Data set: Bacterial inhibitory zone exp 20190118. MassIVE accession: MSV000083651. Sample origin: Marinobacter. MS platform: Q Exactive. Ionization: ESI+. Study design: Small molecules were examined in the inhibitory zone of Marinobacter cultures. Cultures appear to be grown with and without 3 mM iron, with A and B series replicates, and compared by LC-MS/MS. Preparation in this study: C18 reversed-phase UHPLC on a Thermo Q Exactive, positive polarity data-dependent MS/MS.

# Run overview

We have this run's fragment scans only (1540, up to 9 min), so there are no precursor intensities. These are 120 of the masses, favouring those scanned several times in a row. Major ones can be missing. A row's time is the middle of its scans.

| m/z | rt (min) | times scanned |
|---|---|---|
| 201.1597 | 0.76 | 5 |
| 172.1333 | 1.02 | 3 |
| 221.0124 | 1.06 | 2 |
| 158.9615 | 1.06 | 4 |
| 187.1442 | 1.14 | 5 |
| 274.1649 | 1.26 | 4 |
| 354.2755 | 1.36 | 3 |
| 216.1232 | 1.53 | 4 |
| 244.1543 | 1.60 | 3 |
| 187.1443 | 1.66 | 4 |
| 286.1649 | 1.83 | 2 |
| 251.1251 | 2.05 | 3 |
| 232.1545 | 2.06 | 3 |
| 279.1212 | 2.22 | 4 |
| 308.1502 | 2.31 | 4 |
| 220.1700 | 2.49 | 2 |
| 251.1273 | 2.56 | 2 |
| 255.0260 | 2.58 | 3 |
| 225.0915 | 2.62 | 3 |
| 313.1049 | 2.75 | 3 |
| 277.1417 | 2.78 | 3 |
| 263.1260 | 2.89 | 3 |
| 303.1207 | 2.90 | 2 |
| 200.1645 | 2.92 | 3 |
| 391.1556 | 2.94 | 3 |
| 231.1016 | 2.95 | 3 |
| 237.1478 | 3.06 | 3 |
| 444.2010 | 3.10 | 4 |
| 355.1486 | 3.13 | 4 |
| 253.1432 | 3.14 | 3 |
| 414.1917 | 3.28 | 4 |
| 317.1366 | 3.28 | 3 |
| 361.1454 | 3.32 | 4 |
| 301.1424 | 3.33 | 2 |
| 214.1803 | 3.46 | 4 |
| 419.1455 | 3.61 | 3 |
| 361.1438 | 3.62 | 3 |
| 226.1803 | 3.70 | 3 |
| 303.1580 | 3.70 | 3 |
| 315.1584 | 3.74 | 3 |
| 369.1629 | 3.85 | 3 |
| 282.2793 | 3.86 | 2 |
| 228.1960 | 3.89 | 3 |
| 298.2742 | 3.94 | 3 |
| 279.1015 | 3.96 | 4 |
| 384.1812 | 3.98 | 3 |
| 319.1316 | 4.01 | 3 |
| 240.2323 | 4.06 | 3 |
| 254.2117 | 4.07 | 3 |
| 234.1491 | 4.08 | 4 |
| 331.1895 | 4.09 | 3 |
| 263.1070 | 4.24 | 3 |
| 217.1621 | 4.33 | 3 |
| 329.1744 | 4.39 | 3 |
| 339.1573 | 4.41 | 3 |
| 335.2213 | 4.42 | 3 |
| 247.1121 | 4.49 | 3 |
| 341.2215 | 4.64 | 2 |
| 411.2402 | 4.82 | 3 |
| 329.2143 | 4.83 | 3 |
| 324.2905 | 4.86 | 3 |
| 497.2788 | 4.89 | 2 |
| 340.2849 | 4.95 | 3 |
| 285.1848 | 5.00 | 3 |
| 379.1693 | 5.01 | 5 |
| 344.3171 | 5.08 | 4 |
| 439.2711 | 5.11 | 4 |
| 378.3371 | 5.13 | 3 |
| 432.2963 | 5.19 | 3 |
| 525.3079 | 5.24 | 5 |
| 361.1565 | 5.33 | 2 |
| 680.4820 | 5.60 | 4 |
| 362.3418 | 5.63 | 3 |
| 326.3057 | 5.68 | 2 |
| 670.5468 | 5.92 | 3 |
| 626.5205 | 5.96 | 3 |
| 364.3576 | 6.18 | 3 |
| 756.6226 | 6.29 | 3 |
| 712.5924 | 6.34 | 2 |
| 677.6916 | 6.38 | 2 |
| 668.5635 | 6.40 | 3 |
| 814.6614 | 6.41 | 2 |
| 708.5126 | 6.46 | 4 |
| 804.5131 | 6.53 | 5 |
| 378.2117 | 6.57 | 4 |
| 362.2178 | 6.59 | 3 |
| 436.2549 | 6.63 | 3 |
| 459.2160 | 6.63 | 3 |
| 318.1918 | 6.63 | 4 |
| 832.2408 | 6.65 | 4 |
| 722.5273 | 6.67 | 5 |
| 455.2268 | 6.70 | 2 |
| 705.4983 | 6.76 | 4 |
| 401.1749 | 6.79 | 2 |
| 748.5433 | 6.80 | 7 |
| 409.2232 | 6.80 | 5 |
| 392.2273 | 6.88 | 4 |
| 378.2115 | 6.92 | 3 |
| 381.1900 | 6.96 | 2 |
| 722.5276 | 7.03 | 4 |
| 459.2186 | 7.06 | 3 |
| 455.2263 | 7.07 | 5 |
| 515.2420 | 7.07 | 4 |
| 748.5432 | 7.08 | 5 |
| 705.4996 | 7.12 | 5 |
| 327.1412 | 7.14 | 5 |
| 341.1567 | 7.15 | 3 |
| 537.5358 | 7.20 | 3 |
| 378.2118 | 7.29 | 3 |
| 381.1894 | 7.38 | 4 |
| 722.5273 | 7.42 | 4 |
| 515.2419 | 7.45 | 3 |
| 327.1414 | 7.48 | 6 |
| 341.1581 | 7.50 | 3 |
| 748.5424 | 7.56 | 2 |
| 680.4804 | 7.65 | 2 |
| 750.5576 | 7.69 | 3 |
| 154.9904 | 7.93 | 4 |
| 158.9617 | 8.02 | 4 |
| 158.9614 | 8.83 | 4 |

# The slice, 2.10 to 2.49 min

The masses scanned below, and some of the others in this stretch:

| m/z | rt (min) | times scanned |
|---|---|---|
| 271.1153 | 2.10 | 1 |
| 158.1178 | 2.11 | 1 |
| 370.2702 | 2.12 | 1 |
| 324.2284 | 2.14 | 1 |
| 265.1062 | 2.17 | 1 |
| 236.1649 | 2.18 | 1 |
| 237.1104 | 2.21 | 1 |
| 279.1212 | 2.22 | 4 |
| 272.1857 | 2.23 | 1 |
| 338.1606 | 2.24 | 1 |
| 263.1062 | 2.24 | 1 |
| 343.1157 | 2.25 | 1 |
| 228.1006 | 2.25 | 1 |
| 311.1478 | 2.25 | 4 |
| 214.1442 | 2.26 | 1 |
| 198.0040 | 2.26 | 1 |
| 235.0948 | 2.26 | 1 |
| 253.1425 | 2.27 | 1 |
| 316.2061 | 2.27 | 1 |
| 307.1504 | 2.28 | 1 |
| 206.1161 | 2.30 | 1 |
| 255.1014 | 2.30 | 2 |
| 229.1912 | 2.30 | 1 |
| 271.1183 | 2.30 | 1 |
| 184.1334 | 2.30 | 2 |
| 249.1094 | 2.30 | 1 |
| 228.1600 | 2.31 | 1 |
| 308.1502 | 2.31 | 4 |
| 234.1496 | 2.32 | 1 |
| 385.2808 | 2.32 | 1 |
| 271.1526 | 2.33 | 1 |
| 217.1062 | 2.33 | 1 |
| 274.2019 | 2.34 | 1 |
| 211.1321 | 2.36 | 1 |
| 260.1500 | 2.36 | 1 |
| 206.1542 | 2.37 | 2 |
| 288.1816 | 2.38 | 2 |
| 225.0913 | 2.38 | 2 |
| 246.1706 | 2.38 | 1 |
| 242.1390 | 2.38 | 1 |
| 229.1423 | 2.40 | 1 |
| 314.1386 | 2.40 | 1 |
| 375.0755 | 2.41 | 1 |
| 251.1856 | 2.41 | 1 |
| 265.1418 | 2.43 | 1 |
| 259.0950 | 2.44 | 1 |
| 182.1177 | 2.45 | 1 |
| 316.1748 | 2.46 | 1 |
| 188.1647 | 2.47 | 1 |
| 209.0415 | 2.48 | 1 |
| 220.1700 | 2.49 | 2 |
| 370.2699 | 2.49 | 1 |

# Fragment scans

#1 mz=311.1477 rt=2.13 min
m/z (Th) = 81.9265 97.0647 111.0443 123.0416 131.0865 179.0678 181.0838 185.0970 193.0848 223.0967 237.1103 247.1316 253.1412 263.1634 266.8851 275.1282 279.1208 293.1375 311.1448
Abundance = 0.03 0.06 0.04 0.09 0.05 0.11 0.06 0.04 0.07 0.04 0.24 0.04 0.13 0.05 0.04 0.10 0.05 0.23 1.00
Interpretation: Ion formula probably C14H24NaO6+. A better scan would help confirm this. Confidence 0.65.

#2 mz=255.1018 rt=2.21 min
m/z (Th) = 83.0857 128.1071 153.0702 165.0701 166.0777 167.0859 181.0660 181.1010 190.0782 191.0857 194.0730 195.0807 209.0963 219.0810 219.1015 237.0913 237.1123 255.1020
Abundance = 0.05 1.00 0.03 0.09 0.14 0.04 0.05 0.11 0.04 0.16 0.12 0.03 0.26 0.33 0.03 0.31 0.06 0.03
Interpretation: Assigned product ions: 237.0913 C16H13O2+, 219.0810 C16H11O+. Ion C16H15O3+, likely [M+H]+ of C16H14O3; structure open. Confidence 0.78.

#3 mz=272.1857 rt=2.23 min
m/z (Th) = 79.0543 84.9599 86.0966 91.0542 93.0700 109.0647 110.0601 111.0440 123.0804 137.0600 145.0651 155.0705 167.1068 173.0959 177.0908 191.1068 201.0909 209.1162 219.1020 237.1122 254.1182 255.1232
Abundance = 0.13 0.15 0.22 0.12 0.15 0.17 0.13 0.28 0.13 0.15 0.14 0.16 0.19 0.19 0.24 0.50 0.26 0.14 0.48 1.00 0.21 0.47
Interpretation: Ion formula probably C14H26NO4+. This spectrum alone may not be enough to confirm it. Confidence 0.55.

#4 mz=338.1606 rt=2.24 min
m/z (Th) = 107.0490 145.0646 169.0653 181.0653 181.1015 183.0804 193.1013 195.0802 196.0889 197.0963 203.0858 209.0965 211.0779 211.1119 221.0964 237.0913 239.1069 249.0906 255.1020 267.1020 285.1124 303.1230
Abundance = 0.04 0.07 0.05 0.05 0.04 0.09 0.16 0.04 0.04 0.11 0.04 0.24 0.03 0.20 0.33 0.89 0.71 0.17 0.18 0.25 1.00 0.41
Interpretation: Peaks explained: 303.1230 C17H19O5+, 285.1124 C17H17O4+, 267.1020 C17H15O3+, 239.1069 C16H15O2+, 237.0913 C16H13O2+, 221.0964 C16H13O+. Ion C17H24NO6+, likely [M+NH4]+ of C17H20O6; structure open. Confidence 0.84.

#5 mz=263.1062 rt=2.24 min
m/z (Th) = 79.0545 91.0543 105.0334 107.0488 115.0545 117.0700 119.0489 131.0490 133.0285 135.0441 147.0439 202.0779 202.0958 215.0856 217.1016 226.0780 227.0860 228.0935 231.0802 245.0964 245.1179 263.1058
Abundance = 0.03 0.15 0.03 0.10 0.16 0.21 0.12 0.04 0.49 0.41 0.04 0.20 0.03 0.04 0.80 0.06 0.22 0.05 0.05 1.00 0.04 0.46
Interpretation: Ion C18H15O2+, likely [M+H]+ of C18H14O2; structure open. Confidence 0.85.

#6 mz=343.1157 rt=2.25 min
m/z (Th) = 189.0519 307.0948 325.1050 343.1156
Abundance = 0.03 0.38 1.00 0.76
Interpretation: Elutes with scan 4, and together they fit one molecule, C17H20O6, as [M+NH4]+ there and [M+Na]+ here. That would make the ion C17H20NaO6+.

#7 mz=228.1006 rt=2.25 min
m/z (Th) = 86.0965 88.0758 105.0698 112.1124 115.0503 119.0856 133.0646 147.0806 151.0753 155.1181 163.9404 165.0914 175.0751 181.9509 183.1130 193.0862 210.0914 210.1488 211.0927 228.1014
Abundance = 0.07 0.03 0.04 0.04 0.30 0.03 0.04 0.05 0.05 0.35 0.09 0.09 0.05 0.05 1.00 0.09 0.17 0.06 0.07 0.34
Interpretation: Mass differences fit H2O to 210.0914. Fragments with one fitting formula: 86.0965 C5H12N+.

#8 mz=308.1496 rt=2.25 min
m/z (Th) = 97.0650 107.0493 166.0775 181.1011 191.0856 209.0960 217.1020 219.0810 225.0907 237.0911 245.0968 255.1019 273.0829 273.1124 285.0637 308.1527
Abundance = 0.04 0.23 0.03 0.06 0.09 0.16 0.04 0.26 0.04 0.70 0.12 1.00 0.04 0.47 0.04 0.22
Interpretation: Ion formula probably C16H22NO5+. Confidence 0.56.

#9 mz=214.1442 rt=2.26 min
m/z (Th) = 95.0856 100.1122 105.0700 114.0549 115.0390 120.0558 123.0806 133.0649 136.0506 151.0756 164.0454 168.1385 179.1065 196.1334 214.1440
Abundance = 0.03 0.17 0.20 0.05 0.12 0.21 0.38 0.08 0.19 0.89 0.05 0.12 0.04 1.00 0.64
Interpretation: Assigned product ions: 196.1334 C11H18NO2+, 151.0756 C9H11O2+, 123.0806 C8H11O+, 115.0390 C5H7O3+, 105.0700 C8H9+, 100.1122 C6H14N+. Ion formula C11H20NO3+; adduct and structure open. Confidence 1.00.

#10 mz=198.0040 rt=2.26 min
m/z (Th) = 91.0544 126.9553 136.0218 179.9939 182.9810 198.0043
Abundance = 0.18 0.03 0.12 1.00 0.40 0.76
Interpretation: Assigned ions: 179.9939 C8H6NS2+, 136.0218 C7H6NS+, 91.0544 C7H7+. Ion C8H8NOS2+, likely [M+H]+ of C8H7NOS2; structure open. Confidence 0.98.
Possible structures for C8H7NOS2 [M+H]+ (probability):
  2-methylsulfinyl-1,3-benzothiazole, CS(=O)c1nc2ccccc2s1 (in silico): 0.20
  something else: 0.80

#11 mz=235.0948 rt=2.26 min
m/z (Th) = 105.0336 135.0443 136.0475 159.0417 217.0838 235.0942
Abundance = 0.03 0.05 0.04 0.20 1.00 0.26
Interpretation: Ranked ion formulas (unconfirmed): C11H14F3O2+ 0.85; C11H16NaO4+ 0.10. Under C11H14F3O2+: peaks explained: 217.0838 C11H12F3O+, 159.0417 C8H6F3+. Mass differences fit H2O to 217.0838.

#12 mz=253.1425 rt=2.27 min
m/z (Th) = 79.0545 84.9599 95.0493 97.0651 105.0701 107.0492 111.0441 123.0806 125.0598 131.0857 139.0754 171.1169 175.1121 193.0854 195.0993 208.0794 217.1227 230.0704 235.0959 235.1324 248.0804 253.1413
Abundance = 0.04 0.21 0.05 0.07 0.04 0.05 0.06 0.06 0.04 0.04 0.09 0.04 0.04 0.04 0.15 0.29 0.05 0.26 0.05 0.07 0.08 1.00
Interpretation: Ion C12H22NaO4+, likely [M+Na]+ of C12H22O4; structure open. Confidence 0.83.

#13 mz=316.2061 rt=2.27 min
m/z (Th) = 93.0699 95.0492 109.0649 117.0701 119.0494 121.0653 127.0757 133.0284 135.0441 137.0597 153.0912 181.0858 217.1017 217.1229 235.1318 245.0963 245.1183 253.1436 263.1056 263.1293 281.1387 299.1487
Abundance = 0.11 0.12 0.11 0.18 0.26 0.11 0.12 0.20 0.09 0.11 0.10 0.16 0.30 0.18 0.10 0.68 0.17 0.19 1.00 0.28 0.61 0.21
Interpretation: Fragments with one fitting formula: 117.0701 C9H9+, 93.0699 C7H9+.

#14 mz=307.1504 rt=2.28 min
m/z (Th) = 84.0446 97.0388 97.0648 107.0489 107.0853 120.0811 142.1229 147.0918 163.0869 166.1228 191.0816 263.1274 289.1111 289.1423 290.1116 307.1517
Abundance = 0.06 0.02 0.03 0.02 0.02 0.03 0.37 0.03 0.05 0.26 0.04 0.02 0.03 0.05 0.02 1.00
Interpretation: Ranked ion formulas (unconfirmed): C12H23N2O7+ 0.89. The first would be C12H22N2O7 as [M+H]+. Under C12H23N2O7+: assigned ions: 166.1228 C10H16NO+, 142.1229 C8H16NO+, 84.0446 C4H6NO+.

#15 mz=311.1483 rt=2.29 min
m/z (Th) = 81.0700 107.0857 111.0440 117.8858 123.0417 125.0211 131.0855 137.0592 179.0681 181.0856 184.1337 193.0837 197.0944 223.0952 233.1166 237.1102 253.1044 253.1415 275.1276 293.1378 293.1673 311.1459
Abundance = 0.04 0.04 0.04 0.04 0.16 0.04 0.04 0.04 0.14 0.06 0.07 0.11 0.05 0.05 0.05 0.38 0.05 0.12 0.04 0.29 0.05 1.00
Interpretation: Ion C14H24NaO6+, likely [M+Na]+ of C14H24O6; structure open. A better scan would help confirm this. Confidence 0.72.

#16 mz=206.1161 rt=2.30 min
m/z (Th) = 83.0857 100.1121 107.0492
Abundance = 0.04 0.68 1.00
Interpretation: Ion C10H17NNaO2+, likely [M+Na]+ of C10H17NO2; structure open. Another ion of the same compound would help confirm this. Confidence 0.84.

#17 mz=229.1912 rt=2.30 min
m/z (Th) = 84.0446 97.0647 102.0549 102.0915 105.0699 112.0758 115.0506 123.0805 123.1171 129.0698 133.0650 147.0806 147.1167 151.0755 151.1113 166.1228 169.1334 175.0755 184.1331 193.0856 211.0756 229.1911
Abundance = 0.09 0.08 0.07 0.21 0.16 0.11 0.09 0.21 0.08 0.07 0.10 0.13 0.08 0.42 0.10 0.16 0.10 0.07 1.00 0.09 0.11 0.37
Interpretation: Mass differences fit C2H7N to 184.1331. Fragments with one fitting formula: 123.1171 C9H15+, 102.0549 C4H8NO2+, 84.0446 C4H6NO+.

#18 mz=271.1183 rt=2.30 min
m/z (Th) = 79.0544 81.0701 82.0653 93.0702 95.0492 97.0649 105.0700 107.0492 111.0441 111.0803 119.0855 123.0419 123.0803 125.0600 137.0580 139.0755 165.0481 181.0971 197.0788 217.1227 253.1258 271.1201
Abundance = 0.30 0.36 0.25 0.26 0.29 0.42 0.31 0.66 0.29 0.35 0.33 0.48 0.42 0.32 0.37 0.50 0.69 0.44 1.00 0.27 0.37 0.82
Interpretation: Fragments: 139.0755 C8H11O2+, 123.0803 C8H11O+, 111.0803 C7H11O+, 107.0492 C7H7O+, 97.0649 C6H9O+, 81.0701 C6H9+. Ion formula probably C13H19O6+. Confidence 0.56.

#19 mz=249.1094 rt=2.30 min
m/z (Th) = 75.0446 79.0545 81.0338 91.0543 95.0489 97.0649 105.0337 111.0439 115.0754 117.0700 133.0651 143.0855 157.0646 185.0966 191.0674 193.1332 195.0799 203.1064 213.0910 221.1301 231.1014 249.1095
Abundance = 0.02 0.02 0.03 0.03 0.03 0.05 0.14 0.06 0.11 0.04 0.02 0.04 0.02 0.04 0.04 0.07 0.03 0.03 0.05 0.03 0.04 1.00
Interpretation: Assigned product ions: 115.0754 C6H11O2+, 111.0439 C6H7O2+, 105.0337 C7H5O+, 97.0649 C6H9O+. Ion formula probably C12H18NaO4+. Confidence 0.57.

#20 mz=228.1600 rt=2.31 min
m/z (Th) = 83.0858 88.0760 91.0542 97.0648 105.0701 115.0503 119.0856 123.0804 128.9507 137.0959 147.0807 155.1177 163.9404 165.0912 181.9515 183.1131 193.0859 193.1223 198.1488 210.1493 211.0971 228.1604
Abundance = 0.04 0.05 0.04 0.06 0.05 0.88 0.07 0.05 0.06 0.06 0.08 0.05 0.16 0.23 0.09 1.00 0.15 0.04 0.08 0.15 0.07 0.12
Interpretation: Ion formula probably C12H22NO3+. A better scan would help confirm this. Some main peaks are unassigned, so the spectrum may be mixed.

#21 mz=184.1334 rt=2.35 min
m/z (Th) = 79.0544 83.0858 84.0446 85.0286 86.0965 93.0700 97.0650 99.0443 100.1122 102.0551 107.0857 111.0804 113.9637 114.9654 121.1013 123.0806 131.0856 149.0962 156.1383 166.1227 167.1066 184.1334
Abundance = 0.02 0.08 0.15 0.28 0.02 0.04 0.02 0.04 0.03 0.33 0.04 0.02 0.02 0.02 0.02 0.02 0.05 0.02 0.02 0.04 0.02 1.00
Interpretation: Elutes with scan 16, and together they fit one molecule, C10H17NO2, as [M+Na]+ there and [M+H]+ here. That would make the ion C10H18NO2+.

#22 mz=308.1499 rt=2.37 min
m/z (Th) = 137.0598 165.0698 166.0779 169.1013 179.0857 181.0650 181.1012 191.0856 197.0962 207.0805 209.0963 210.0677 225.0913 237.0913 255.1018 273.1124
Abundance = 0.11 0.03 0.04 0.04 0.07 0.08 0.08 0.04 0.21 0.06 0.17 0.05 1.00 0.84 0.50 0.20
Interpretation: Fragments: 237.0913 C16H13O2+, 225.0913 C15H13O2+. Ion formula C16H22NO5+; adduct and structure open. Confidence 1.00.
Possible structures for C16H18O5 [M+NH4]+ (probability):
  OCc1cc(Cc2cc(CO)c(O)c(CO)c2)ccc1O: 0.13
  OCc1cc(Cc2cccc(CO)c2O)cc(CO)c1O: 0.08
  OCc1cc(CO)c(O)c(Cc2cccc(CO)c2O)c1: 0.08
  OCc1cccc(Oc2cccc(CO)c2CO)c1CO: 0.03
  something else: 0.68

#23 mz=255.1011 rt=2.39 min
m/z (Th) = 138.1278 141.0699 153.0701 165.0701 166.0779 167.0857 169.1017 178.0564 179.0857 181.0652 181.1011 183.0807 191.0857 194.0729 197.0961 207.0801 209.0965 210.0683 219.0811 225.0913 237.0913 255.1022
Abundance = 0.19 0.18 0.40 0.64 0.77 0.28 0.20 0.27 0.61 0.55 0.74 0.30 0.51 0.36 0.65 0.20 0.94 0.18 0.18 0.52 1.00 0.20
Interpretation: Fragments: 237.0913 C16H13O2+, 209.0965 C15H13O+, 197.0961 C14H13O+, 181.1011 C14H13+. Ion formula C16H15O3+; adduct and structure open. Possibly formed in the source. Confidence 0.99.

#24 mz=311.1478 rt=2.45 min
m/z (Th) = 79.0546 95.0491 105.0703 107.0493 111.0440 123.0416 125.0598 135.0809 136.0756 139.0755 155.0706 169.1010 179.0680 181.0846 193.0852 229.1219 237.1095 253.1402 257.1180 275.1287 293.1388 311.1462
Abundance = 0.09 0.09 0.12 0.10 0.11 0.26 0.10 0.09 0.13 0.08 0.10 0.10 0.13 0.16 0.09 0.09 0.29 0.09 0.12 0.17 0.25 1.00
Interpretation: Ranked ion formulas (unconfirmed): C15H20N4NaO2+ 0.10. Mass differences fit H2O to 293.1388, 2 H2O to 275.1287, 3 H2O to 257.1180. Fragments with one fitting formula: 105.0703 C8H9+, 79.0546 C6H7+.

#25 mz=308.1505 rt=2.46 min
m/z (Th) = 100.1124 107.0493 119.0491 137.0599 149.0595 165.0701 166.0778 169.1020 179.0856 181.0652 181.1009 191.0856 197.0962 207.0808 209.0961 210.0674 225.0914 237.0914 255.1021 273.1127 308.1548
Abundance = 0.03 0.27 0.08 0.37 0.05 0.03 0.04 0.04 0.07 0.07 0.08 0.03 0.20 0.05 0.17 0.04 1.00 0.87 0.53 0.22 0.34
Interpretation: Assigned ions: 273.1127 C16H17O4+, 255.1021 C16H15O3+, 237.0914 C16H13O2+, 225.0914 C15H13O2+, 137.0599 C8H9O2+, 107.0493 C7H7O+. Ion formula C16H22NO5+; adduct and structure open. Confidence 1.00.
Possible structures for C16H18O5 [M+NH4]+ (probability):
  OCc1cc(Cc2cc(CO)c(O)c(CO)c2)ccc1O: 0.13
  OCc1cc(Cc2cccc(CO)c2O)cc(CO)c1O: 0.08
  OCc1cc(CO)c(O)c(Cc2cccc(CO)c2O)c1: 0.08
  OCc1cccc(Oc2cccc(CO)c2CO)c1CO: 0.03
  something else: 0.68

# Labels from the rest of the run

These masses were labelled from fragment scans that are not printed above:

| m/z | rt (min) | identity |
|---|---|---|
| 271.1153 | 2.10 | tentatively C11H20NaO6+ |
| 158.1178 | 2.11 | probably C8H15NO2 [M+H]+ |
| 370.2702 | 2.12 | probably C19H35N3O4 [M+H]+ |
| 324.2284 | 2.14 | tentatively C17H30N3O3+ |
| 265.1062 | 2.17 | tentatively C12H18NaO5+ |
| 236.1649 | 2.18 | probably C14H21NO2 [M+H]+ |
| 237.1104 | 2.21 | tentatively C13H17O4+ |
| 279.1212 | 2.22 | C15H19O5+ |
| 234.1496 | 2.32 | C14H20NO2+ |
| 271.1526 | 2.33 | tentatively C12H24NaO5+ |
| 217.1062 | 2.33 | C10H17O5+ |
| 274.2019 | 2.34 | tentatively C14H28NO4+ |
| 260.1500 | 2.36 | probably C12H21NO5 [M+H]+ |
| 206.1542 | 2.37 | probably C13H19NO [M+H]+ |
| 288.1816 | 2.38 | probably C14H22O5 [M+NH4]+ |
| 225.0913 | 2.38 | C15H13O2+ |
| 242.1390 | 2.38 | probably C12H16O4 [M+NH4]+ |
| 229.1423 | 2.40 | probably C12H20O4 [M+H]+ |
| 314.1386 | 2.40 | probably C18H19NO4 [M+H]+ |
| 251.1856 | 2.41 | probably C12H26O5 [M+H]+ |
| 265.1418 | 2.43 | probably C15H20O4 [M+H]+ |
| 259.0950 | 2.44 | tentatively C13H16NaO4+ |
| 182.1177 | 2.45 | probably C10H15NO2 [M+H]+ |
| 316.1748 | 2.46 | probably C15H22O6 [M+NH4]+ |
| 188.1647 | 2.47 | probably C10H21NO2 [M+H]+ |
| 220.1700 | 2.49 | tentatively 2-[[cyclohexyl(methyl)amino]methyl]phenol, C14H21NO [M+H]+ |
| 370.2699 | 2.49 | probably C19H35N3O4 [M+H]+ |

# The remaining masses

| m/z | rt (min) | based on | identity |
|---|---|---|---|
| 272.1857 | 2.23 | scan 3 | tentatively C14H26NO4+ |
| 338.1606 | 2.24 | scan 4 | probably C17H20O6 [M+NH4]+ |
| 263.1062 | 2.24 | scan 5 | probably C18H14O2 [M+H]+ |
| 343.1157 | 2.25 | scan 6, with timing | probably [M+Na]+ of the molecule that gives 338.1606 (C17H20O6) |
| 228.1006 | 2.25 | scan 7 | not assigned |
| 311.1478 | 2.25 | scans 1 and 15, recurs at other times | probably C14H24O6 [M+Na]+ (perhaps background, or a peak's tail) |
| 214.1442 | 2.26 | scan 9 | C11H20NO3+ |
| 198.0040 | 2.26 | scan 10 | probably C8H7NOS2 [M+H]+ |
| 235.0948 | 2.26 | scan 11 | not assigned |
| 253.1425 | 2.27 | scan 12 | probably C12H22O4 [M+Na]+ |
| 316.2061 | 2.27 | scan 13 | not assigned |
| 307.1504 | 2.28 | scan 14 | not assigned |
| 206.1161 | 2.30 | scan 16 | probably C10H17NO2 [M+Na]+ |
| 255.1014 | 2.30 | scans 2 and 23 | probably C16H14O3 [M+H]+ |
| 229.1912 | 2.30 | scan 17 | not assigned |
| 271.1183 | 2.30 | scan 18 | tentatively C13H19O6+ |
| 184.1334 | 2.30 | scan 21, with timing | probably [M+H]+ of the molecule that gives 206.1161 (C10H17NO2) |
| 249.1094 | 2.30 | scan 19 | tentatively C12H18NaO4+ |
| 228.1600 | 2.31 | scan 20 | tentatively C12H22NO3+ (the spectrum may be mixed) |
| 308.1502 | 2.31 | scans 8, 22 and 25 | tentatively C16H22NO5+ |
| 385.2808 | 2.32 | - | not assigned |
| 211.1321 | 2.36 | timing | probably [M+H-H2O]+ of the molecule that gives 229.1423 (C12H20O4) |
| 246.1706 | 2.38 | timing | probably [M+NH4]+ of the molecule that gives 229.1423 (C12H20O4) |
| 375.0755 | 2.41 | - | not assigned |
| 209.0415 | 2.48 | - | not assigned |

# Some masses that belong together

- At 2.24 min, 2 masses probably come from one molecule, C17H20O6: 338.1606 [M+NH4]+ and 343.1157 [M+Na]+.
- At 2.30 min, 2 masses probably come from one molecule, C10H17NO2: 206.1161 [M+Na]+ and 184.1334 [M+H]+.
- At 2.40 min, 3 masses probably come from one molecule, C12H20O4: 229.1423 [M+H]+, 246.1706 [M+NH4]+ and 211.1321 [M+H-H2O]+.